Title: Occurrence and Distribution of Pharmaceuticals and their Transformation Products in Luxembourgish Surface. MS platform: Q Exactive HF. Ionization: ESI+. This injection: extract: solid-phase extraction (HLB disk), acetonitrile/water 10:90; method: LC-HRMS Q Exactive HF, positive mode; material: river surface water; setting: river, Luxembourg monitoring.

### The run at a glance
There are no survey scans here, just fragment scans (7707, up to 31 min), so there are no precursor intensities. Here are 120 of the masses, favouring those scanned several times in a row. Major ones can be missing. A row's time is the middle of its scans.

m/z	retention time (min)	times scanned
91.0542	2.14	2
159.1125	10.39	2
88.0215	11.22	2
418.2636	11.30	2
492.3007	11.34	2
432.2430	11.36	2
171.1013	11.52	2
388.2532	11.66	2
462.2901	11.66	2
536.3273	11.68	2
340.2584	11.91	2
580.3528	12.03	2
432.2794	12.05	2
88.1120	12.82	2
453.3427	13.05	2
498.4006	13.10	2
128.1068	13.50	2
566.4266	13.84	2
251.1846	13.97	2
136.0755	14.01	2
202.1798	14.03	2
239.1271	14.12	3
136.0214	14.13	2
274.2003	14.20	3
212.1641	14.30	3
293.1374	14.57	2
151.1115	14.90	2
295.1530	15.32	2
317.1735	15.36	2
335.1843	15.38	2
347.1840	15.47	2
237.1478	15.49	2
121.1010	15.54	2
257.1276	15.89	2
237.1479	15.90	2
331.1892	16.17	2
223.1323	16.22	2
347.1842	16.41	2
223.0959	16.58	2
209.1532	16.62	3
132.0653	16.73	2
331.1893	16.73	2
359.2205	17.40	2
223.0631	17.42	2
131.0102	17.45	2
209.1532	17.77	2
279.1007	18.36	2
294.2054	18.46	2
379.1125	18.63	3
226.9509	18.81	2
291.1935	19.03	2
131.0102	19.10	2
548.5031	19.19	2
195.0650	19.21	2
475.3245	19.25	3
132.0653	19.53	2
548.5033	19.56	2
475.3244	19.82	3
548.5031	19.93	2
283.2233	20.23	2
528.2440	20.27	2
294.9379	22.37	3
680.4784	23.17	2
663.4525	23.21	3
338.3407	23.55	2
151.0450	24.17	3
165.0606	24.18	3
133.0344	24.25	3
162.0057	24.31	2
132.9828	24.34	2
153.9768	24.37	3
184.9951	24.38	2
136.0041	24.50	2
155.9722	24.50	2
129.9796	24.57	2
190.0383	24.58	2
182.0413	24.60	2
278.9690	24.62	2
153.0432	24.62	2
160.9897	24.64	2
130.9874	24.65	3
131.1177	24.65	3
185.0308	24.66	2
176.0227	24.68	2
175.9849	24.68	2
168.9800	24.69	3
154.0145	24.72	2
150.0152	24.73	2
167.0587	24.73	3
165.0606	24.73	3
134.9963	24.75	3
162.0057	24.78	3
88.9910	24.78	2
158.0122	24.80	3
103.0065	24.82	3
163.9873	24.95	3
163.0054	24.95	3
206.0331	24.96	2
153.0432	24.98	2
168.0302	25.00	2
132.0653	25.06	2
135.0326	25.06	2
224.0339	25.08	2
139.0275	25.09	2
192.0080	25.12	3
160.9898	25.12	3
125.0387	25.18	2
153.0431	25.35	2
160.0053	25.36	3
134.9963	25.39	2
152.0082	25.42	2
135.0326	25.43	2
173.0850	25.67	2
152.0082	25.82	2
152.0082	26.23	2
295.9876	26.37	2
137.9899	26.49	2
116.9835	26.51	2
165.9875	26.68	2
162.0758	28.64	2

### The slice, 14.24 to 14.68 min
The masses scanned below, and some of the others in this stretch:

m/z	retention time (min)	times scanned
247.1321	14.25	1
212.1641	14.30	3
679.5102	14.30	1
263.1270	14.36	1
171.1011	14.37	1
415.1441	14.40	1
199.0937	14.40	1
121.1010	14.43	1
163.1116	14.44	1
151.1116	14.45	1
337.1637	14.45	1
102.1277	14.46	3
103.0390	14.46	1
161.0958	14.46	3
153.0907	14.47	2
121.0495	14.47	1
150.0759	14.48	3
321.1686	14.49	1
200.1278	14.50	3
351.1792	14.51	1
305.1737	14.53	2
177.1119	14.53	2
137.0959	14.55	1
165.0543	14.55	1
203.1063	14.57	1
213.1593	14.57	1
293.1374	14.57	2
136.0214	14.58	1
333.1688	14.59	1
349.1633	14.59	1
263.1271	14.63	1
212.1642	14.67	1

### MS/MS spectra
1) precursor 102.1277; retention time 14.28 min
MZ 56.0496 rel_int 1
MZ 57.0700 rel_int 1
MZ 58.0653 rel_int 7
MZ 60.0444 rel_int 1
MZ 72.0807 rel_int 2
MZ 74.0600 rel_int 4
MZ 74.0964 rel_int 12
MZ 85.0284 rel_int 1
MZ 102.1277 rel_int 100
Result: Likely Triethylamine, CCN(CC)CC (C6H15N, [M+H]+). Confidence 0.76.
Possible structures for C6H15N [M+H]+ (probability): 76% Triethylamine, CCN(CC)CC | 24% not listed
Peak formulas, by exact mass: m/z 57.0700 C4H9+ (loss of C2H7N) | m/z 58.0653 C3H8N+ (loss of C3H8) | m/z 72.0807 C4H10N+ (loss of C2H6) | m/z 74.0964 C4H12N+ (loss of C2H4) | m/z 102.1277 precursor

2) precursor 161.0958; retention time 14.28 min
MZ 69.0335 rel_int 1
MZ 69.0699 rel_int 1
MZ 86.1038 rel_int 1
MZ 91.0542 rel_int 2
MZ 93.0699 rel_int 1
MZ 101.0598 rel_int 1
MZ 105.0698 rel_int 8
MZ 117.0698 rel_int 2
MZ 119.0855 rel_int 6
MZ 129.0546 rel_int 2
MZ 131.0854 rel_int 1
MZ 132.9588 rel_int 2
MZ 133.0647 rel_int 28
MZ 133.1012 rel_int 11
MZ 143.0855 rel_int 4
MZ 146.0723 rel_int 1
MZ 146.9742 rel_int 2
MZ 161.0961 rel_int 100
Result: The ion is C11H13O+. Confidence 1.00.
Peak formulas, by exact mass: m/z 91.0542 C7H7+ (loss of C4H6O) | m/z 105.0698 C8H9+ (loss of C3H4O) | m/z 117.0698 C9H9+ (loss of C2H4O) | m/z 119.0855 C9H11+ (loss of C2H2O) | m/z 133.0647 C9H9O+ (loss of C2H4) | m/z 133.1012 C10H13+ (loss of CO) | m/z 143.0855 C11H11+ (loss of H2O) | m/z 161.0961 precursor

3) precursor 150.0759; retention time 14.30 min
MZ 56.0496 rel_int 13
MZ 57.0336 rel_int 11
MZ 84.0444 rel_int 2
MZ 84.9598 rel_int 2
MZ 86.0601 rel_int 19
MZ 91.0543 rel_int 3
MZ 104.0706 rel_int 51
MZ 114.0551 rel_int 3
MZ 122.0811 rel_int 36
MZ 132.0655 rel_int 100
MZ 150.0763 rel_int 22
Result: Likely formula C5H11NO4 ([M+H]+, ion C5H12NO4+). Confidence 0.99. Class: Carboxylic acids and derivatives.
Possible structures for C5H11NO4 [M+H]+ (probability): 48% N-[1,3-dihydroxy-2-(hydroxymethyl)propan-2-yl]formamide, O=CNC(CO)(CO)CO | 10% N-(2,3,4-trihydroxybutyl)formamide, O=CNCC(O)C(O)CO | 42% not listed
Peak formulas, by exact mass: m/z 56.0496 C3H6N+ (loss of C2H6O4) | m/z 57.0336 C3H5O+ (loss of C2H7NO3) | m/z 86.0601 C4H8NO+ (loss of CH2O2 + H2O) | m/z 104.0706 C4H10NO2+ (loss of CH2O2) | m/z 122.0811 C4H12NO3+ (loss of CO) | m/z 132.0655 C5H10NO3+ (loss of H2O) | m/z 150.0763 precursor

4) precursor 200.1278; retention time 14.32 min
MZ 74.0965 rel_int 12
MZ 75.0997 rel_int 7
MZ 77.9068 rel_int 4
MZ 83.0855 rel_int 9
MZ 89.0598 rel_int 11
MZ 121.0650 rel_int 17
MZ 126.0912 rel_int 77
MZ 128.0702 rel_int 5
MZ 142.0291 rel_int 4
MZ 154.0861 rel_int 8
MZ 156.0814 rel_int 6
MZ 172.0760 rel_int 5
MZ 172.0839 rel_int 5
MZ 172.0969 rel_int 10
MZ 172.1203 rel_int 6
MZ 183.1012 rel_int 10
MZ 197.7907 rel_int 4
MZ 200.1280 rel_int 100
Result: Likely formula C10H17NO3 ([M+H]+, ion C10H18NO3+). Confidence 0.78. Class: Carboxylic acids and derivatives.
Peak formulas, by exact mass: m/z 74.0965 C4H12N+ (loss of C6H6O3) | m/z 83.0855 C6H11+ (loss of C4H7NO3) | m/z 89.0598 C4H9O2+ (loss of C6H9NO) | m/z 121.0650 C8H9O+ | m/z 126.0912 C7H12NO+ (loss of C3H6O2) | m/z 128.0702 C6H10NO2+ (loss of C4H8O) | m/z 154.0861 C8H12NO2+ (loss of C2H6O) | m/z 172.0969 C8H14NO3+ (loss of C2H4) | m/z 183.1012 C10H15O3+ (loss of NH3) | m/z 200.1280 precursor

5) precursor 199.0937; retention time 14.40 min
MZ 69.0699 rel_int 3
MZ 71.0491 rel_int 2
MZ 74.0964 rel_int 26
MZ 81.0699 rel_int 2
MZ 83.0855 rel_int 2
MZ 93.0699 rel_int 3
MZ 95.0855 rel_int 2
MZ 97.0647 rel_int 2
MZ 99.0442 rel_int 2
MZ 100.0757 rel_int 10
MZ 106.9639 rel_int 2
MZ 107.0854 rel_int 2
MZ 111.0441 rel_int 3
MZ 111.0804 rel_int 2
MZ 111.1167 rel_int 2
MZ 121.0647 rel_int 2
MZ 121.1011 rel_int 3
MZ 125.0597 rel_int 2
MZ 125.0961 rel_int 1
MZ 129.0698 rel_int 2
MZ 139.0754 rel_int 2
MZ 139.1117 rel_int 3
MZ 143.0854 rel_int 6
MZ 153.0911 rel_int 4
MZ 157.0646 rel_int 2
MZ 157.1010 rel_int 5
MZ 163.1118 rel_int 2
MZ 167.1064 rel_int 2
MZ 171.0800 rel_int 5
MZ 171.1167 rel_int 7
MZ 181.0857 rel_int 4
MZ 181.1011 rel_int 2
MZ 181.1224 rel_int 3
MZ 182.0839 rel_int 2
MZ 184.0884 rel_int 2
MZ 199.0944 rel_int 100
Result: The ion is C8H16NaO4+. This ion alone may not settle the call.

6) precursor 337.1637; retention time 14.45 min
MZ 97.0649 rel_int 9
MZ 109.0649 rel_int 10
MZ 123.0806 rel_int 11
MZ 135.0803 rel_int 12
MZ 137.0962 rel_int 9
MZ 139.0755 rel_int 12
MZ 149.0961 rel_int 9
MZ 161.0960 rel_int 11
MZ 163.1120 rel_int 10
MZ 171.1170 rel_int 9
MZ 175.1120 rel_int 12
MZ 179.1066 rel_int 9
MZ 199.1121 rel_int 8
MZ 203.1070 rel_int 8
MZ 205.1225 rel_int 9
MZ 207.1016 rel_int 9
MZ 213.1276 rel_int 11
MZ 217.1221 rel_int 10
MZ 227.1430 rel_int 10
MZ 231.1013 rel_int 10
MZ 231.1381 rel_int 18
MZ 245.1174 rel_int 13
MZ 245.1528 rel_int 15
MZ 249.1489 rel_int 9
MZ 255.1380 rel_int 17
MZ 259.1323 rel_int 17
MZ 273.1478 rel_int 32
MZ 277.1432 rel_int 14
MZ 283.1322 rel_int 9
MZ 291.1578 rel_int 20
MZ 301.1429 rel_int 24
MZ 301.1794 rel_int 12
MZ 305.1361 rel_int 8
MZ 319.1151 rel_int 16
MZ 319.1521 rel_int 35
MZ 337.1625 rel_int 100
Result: Likely formula C18H24O6 ([M+H]+, ion C18H25O6+). Confidence 0.91.
Peak formulas, by exact mass: m/z 97.0649 C6H9O+ | m/z 109.0649 C7H9O+ | m/z 123.0806 C8H11O+ | m/z 135.0803 C9H11O+ | m/z 137.0962 C9H13O+ | m/z 139.0755 C8H11O2+ (loss of C10H14O4) | m/z 149.0961 C10H13O+ (loss of C8H12O5) | m/z 161.0960 C11H13O+ (loss of C7H12O5) | m/z 163.1120 C11H15O+ (loss of C7H10O5) | m/z 171.1170 C13H15+ (loss of C5H10O6) | m/z 175.1120 C12H15O+ (loss of C6H10O5) | m/z 179.1066 C11H15O2+ (loss of C7H10O4) | m/z 199.1121 C14H15O+ (loss of C4H10O5) | m/z 203.1070 C13H15O2+ (loss of C5H10O4) | m/z 205.1225 C13H17O2+ (loss of C5H8O4) | m/z 207.1016 C12H15O3+ (loss of C6H10O3) | m/z 213.1276 C15H17O+ (loss of C3H8O5) | m/z 217.1221 C14H17O2+ (loss of C4H8O4) | m/z 227.1430 C16H19O+ (loss of C2H6O5) | m/z 231.1013 C14H15O3+ (loss of C4H10O3) | m/z 231.1381 C15H19O2+ (loss of C3H6O4) | m/z 245.1174 C15H17O3+ (loss of C3H8O3) | m/z 245.1528 C16H21O2+ (loss of C2H4O4) | m/z 249.1489 C15H21O3+ (loss of C3H4O3) | m/z 255.1380 C17H19O2+ | m/z 259.1323 C16H19O3+ (loss of C2H6O3) | m/z 273.1478 C17H21O3+ (loss of CH2O2 + H2O) | m/z 277.1432 C16H21O4+ (loss of C2H4O2) | m/z 283.1322 C18H19O3+ (loss of 3 H2O) | m/z 291.1578 C17H23O4+ (loss of CH2O2) | m/z 301.1429 C18H21O4+ (loss of 2 H2O) | m/z 337.1625 precursor

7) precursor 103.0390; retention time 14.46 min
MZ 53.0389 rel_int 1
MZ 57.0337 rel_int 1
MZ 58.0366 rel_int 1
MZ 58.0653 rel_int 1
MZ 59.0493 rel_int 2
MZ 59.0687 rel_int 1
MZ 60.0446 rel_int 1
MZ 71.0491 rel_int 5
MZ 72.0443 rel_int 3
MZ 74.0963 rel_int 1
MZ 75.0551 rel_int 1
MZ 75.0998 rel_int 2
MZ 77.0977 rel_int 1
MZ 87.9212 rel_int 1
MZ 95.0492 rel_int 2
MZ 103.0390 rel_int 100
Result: Likely formula C4H6O3 ([M+H]+, ion C4H7O3+).

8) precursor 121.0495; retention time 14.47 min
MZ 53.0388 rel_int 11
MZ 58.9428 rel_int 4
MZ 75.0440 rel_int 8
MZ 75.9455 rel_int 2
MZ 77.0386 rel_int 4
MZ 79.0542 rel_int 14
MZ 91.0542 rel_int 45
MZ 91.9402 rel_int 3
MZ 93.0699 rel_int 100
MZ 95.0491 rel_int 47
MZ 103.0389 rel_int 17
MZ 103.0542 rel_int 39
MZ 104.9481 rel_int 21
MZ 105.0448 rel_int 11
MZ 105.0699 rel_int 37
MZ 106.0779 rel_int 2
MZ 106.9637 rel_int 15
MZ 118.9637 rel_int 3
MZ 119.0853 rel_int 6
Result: Likely formula C4H8O4 ([M+H]+, ion C4H9O4+).

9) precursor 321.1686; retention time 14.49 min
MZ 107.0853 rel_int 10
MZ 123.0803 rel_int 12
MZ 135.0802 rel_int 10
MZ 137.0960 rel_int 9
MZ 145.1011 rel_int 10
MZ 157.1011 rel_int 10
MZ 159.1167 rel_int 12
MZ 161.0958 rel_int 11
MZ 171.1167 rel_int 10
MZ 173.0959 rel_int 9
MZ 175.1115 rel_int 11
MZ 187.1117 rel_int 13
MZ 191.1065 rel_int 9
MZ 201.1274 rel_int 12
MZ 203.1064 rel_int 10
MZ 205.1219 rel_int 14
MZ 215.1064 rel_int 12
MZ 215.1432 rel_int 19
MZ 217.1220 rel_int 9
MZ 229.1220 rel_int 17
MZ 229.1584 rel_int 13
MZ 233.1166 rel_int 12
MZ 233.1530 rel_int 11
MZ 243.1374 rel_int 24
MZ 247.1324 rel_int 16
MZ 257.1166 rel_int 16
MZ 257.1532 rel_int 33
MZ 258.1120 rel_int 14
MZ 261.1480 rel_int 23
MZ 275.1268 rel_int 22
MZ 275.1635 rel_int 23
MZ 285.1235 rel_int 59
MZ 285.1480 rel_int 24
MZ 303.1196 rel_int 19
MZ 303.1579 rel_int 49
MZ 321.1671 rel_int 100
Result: Mass differences fit H2O to 303.1579, 2 H2O to 285.1480, C2H4O2 to 261.1480, CH2O2 + H2O to 257.1532. Small ions: 171.1167 C13H15+, 159.1167 C12H15+, 157.1011 C12H13+, 145.1011 C11H13+, 137.0960 C9H13O+, 135.0802 C9H11O+, 123.0803 C8H11O+, 107.0853 C8H11+.

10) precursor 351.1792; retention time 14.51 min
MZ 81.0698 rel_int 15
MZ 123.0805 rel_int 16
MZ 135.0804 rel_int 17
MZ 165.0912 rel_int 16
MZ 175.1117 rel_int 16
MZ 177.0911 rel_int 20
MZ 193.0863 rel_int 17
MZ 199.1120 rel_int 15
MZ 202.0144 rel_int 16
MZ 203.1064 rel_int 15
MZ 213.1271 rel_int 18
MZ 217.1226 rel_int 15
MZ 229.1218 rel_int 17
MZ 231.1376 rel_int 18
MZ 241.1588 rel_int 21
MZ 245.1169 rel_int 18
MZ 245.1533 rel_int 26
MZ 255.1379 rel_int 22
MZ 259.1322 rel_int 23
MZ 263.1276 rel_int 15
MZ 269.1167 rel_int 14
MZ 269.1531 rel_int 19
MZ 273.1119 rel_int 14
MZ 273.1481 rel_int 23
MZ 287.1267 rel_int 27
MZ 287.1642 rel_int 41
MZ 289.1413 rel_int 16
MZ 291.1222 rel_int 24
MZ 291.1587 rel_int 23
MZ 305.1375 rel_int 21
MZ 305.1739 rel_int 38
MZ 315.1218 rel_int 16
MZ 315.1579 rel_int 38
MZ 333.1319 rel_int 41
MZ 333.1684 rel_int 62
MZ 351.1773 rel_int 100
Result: Mass differences fit H2O to 333.1684, 2 H2O to 315.1579, CH2O2 to 305.1739, CH2O2 + H2O to 287.1642. Small ions: 135.0804 C9H11O+, 123.0805 C8H11O+, 81.0698 C6H9+.

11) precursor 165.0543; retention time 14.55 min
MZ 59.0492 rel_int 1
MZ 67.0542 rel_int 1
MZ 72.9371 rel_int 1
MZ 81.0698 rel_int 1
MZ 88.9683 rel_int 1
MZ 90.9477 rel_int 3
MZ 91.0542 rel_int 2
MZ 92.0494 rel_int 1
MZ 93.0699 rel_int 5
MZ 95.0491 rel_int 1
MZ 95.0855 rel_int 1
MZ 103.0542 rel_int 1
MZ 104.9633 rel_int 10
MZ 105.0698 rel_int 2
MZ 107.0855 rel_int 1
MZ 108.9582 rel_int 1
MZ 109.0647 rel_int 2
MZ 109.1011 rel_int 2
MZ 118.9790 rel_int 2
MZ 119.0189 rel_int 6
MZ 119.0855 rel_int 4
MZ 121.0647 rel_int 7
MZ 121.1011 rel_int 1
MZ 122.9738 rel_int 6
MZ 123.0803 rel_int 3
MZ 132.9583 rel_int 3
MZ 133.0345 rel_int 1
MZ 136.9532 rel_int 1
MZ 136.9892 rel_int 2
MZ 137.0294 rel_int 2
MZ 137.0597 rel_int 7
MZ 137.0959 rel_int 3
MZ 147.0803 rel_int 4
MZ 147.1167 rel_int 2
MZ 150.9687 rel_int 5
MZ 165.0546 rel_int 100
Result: Best ion formula, uncertain: C9H9O3+.

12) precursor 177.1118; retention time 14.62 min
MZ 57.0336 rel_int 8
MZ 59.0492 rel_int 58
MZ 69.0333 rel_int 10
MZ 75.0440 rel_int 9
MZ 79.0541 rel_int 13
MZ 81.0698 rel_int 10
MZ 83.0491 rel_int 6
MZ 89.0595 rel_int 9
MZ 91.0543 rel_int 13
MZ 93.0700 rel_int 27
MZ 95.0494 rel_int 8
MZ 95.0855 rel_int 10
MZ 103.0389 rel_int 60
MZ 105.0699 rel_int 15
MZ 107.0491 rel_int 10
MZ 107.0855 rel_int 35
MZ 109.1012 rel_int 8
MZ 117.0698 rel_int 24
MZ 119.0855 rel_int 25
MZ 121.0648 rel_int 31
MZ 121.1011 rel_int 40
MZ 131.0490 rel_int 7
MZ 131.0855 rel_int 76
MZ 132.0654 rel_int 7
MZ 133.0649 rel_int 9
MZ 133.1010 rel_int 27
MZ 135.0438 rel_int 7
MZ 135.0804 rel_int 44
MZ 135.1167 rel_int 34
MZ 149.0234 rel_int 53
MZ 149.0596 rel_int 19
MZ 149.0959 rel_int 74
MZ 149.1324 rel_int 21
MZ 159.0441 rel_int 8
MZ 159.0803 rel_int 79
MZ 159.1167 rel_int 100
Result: Best ion formula, uncertain: C8H17O4+.

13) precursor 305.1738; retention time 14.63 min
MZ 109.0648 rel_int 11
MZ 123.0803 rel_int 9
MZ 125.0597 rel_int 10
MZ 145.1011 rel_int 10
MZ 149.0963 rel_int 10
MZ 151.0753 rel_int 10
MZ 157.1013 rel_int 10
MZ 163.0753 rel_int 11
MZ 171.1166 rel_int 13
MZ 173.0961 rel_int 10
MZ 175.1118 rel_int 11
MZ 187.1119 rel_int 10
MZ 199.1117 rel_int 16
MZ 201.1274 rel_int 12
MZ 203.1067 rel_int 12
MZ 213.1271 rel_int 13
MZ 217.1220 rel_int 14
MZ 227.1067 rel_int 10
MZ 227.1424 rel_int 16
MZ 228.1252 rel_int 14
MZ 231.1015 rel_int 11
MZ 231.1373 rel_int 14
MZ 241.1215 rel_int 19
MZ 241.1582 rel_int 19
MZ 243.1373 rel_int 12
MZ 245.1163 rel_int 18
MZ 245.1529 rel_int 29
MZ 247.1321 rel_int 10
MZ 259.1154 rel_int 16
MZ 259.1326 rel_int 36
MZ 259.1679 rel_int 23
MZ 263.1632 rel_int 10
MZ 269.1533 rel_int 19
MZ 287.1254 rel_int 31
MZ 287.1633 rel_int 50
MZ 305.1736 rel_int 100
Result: The ion is C18H25O4+. Confidence 1.00.
Peak formulas, by exact mass: m/z 109.0648 C7H9O+ (loss of C11H16O3) | m/z 123.0803 C8H11O+ (loss of C10H14O3) | m/z 125.0597 C7H9O2+ (loss of C11H16O2) | m/z 145.1011 C11H13+ (loss of C7H12O4) | m/z 149.0963 C10H13O+ (loss of C8H12O3) | m/z 151.0753 C9H11O2+ (loss of C9H14O2) | m/z 157.1013 C12H13+ (loss of C6H12O4) | m/z 163.0753 C10H11O2+ (loss of C8H14O2) | m/z 171.1166 C13H15+ (loss of C5H10O4) | m/z 173.0961 C12H13O+ (loss of C6H12O3) | m/z 175.1118 C12H15O+ (loss of C6H10O3) | m/z 187.1119 C13H15O+ (loss of C5H10O3) | m/z 199.1117 C14H15O+ (loss of C4H10O3) | m/z 201.1274 C14H17O+ (loss of C4H8O3) | m/z 203.1067 C13H15O2+ (loss of C5H10O2) | m/z 213.1271 C15H17O+ (loss of C3H8O3) | m/z 217.1220 C14H17O2+ (loss of C4H8O2) | m/z 227.1067 C15H15O2+ | m/z 227.1424 C16H19O+ (loss of C2H6O3) | m/z 231.1015 C14H15O3+ (loss of C4H10O) | m/z 231.1373 C15H19O2+ (loss of C3H6O2) | m/z 241.1215 C16H17O2+ | m/z 241.1582 C17H21O+ (loss of CH2O2 + H2O) | m/z 243.1373 C16H19O2+ (loss of C2H6O2) | m/z 245.1163 C15H17O3+ (loss of C3H8O) | m/z 245.1529 C16H21O2+ (loss of C2H4O2) | m/z 247.1321 C15H19O3+ (loss of C3H6O) | m/z 259.1326 C16H19O3+ (loss of C2H6O) | m/z 263.1632 C16H23O3+ (loss of C2H2O) | m/z 269.1533 C18H21O2+ (loss of 2 H2O) | m/z 287.1633 C18H23O3+ (loss of H2O) | m/z 305.1736 precursor

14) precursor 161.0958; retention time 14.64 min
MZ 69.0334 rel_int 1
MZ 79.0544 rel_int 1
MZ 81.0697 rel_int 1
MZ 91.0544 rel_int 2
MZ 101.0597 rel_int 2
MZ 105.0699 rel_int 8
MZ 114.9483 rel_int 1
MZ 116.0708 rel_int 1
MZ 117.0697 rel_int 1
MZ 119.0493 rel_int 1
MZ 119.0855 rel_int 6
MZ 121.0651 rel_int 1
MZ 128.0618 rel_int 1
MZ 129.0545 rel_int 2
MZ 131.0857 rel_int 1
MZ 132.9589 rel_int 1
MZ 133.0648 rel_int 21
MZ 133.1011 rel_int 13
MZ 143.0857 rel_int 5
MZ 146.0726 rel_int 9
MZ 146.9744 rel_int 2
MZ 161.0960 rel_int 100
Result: The ion is C11H13O+. Confidence 1.00.
Peak formulas, by exact mass: m/z 69.0334 C4H5O+ (loss of C7H8) | m/z 91.0544 C7H7+ (loss of C4H6O) | m/z 105.0699 C8H9+ (loss of C3H4O) | m/z 119.0855 C9H11+ (loss of C2H2O) | m/z 133.0648 C9H9O+ (loss of C2H4) | m/z 133.1011 C10H13+ (loss of CO) | m/z 143.0857 C11H11+ (loss of H2O) | m/z 146.0726 C10H10O+• | m/z 161.0960 precursor

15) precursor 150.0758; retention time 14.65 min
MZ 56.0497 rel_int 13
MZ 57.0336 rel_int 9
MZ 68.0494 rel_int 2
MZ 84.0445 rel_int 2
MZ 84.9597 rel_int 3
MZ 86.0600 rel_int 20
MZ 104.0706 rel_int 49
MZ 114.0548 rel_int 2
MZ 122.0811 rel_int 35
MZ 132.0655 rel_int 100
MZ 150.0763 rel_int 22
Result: Likely formula C5H11NO4 ([M+H]+, ion C5H12NO4+). Confidence 0.99. Class: Carboxylic acids and derivatives.
Possible structures for C5H11NO4 [M+H]+ (probability): 48% N-[1,3-dihydroxy-2-(hydroxymethyl)propan-2-yl]formamide, O=CNC(CO)(CO)CO | 10% N-(2,3,4-trihydroxybutyl)formamide, O=CNCC(O)C(O)CO | 42% not listed
Peak formulas, by exact mass: m/z 56.0497 C3H6N+ (loss of C2H6O4) | m/z 57.0336 C3H5O+ (loss of C2H7NO3) | m/z 86.0600 C4H8NO+ (loss of CH2O2 + H2O) | m/z 104.0706 C4H10NO2+ (loss of CH2O2) | m/z 122.0811 C4H12NO3+ (loss of CO) | m/z 132.0655 C5H10NO3+ (loss of H2O) | m/z 150.0763 precursor

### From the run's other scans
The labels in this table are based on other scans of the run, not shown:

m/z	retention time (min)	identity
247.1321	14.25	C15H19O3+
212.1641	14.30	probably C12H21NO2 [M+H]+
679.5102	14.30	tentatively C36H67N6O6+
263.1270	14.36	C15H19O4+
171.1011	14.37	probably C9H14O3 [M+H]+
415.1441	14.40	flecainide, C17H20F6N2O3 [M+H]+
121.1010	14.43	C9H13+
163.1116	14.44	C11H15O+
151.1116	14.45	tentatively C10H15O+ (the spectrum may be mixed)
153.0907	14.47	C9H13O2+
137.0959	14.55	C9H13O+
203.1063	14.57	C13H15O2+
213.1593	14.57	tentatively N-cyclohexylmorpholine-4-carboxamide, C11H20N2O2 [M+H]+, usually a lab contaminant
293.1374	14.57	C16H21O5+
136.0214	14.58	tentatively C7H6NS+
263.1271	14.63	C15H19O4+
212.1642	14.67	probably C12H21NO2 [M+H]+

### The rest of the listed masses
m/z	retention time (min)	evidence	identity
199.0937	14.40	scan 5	probably C8H16NaO4+
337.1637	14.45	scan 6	probably C18H24O6 [M+H]+
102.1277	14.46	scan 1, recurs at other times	likely Triethylamine, C6H15N [M+H]+, usually a lab contaminant (perhaps background, or a peak's tail)
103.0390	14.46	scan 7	probably C4H6O3 [M+H]+
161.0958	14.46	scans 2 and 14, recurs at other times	C11H13O+ (perhaps background, or a peak's tail)
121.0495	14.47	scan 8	probably C4H8O4 [M+H]+
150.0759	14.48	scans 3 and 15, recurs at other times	probably C5H11NO4 [M+H]+ (perhaps background, or a peak's tail)
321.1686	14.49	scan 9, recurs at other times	unknown (perhaps background, or a peak's tail)
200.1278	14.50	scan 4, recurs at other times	probably C10H17NO3 [M+H]+ (perhaps background, or a peak's tail)
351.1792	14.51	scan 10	unknown
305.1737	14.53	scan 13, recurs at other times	C18H25O4+ (perhaps background, or a peak's tail)
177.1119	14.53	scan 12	tentatively C8H17O4+
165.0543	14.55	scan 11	tentatively C9H9O3+
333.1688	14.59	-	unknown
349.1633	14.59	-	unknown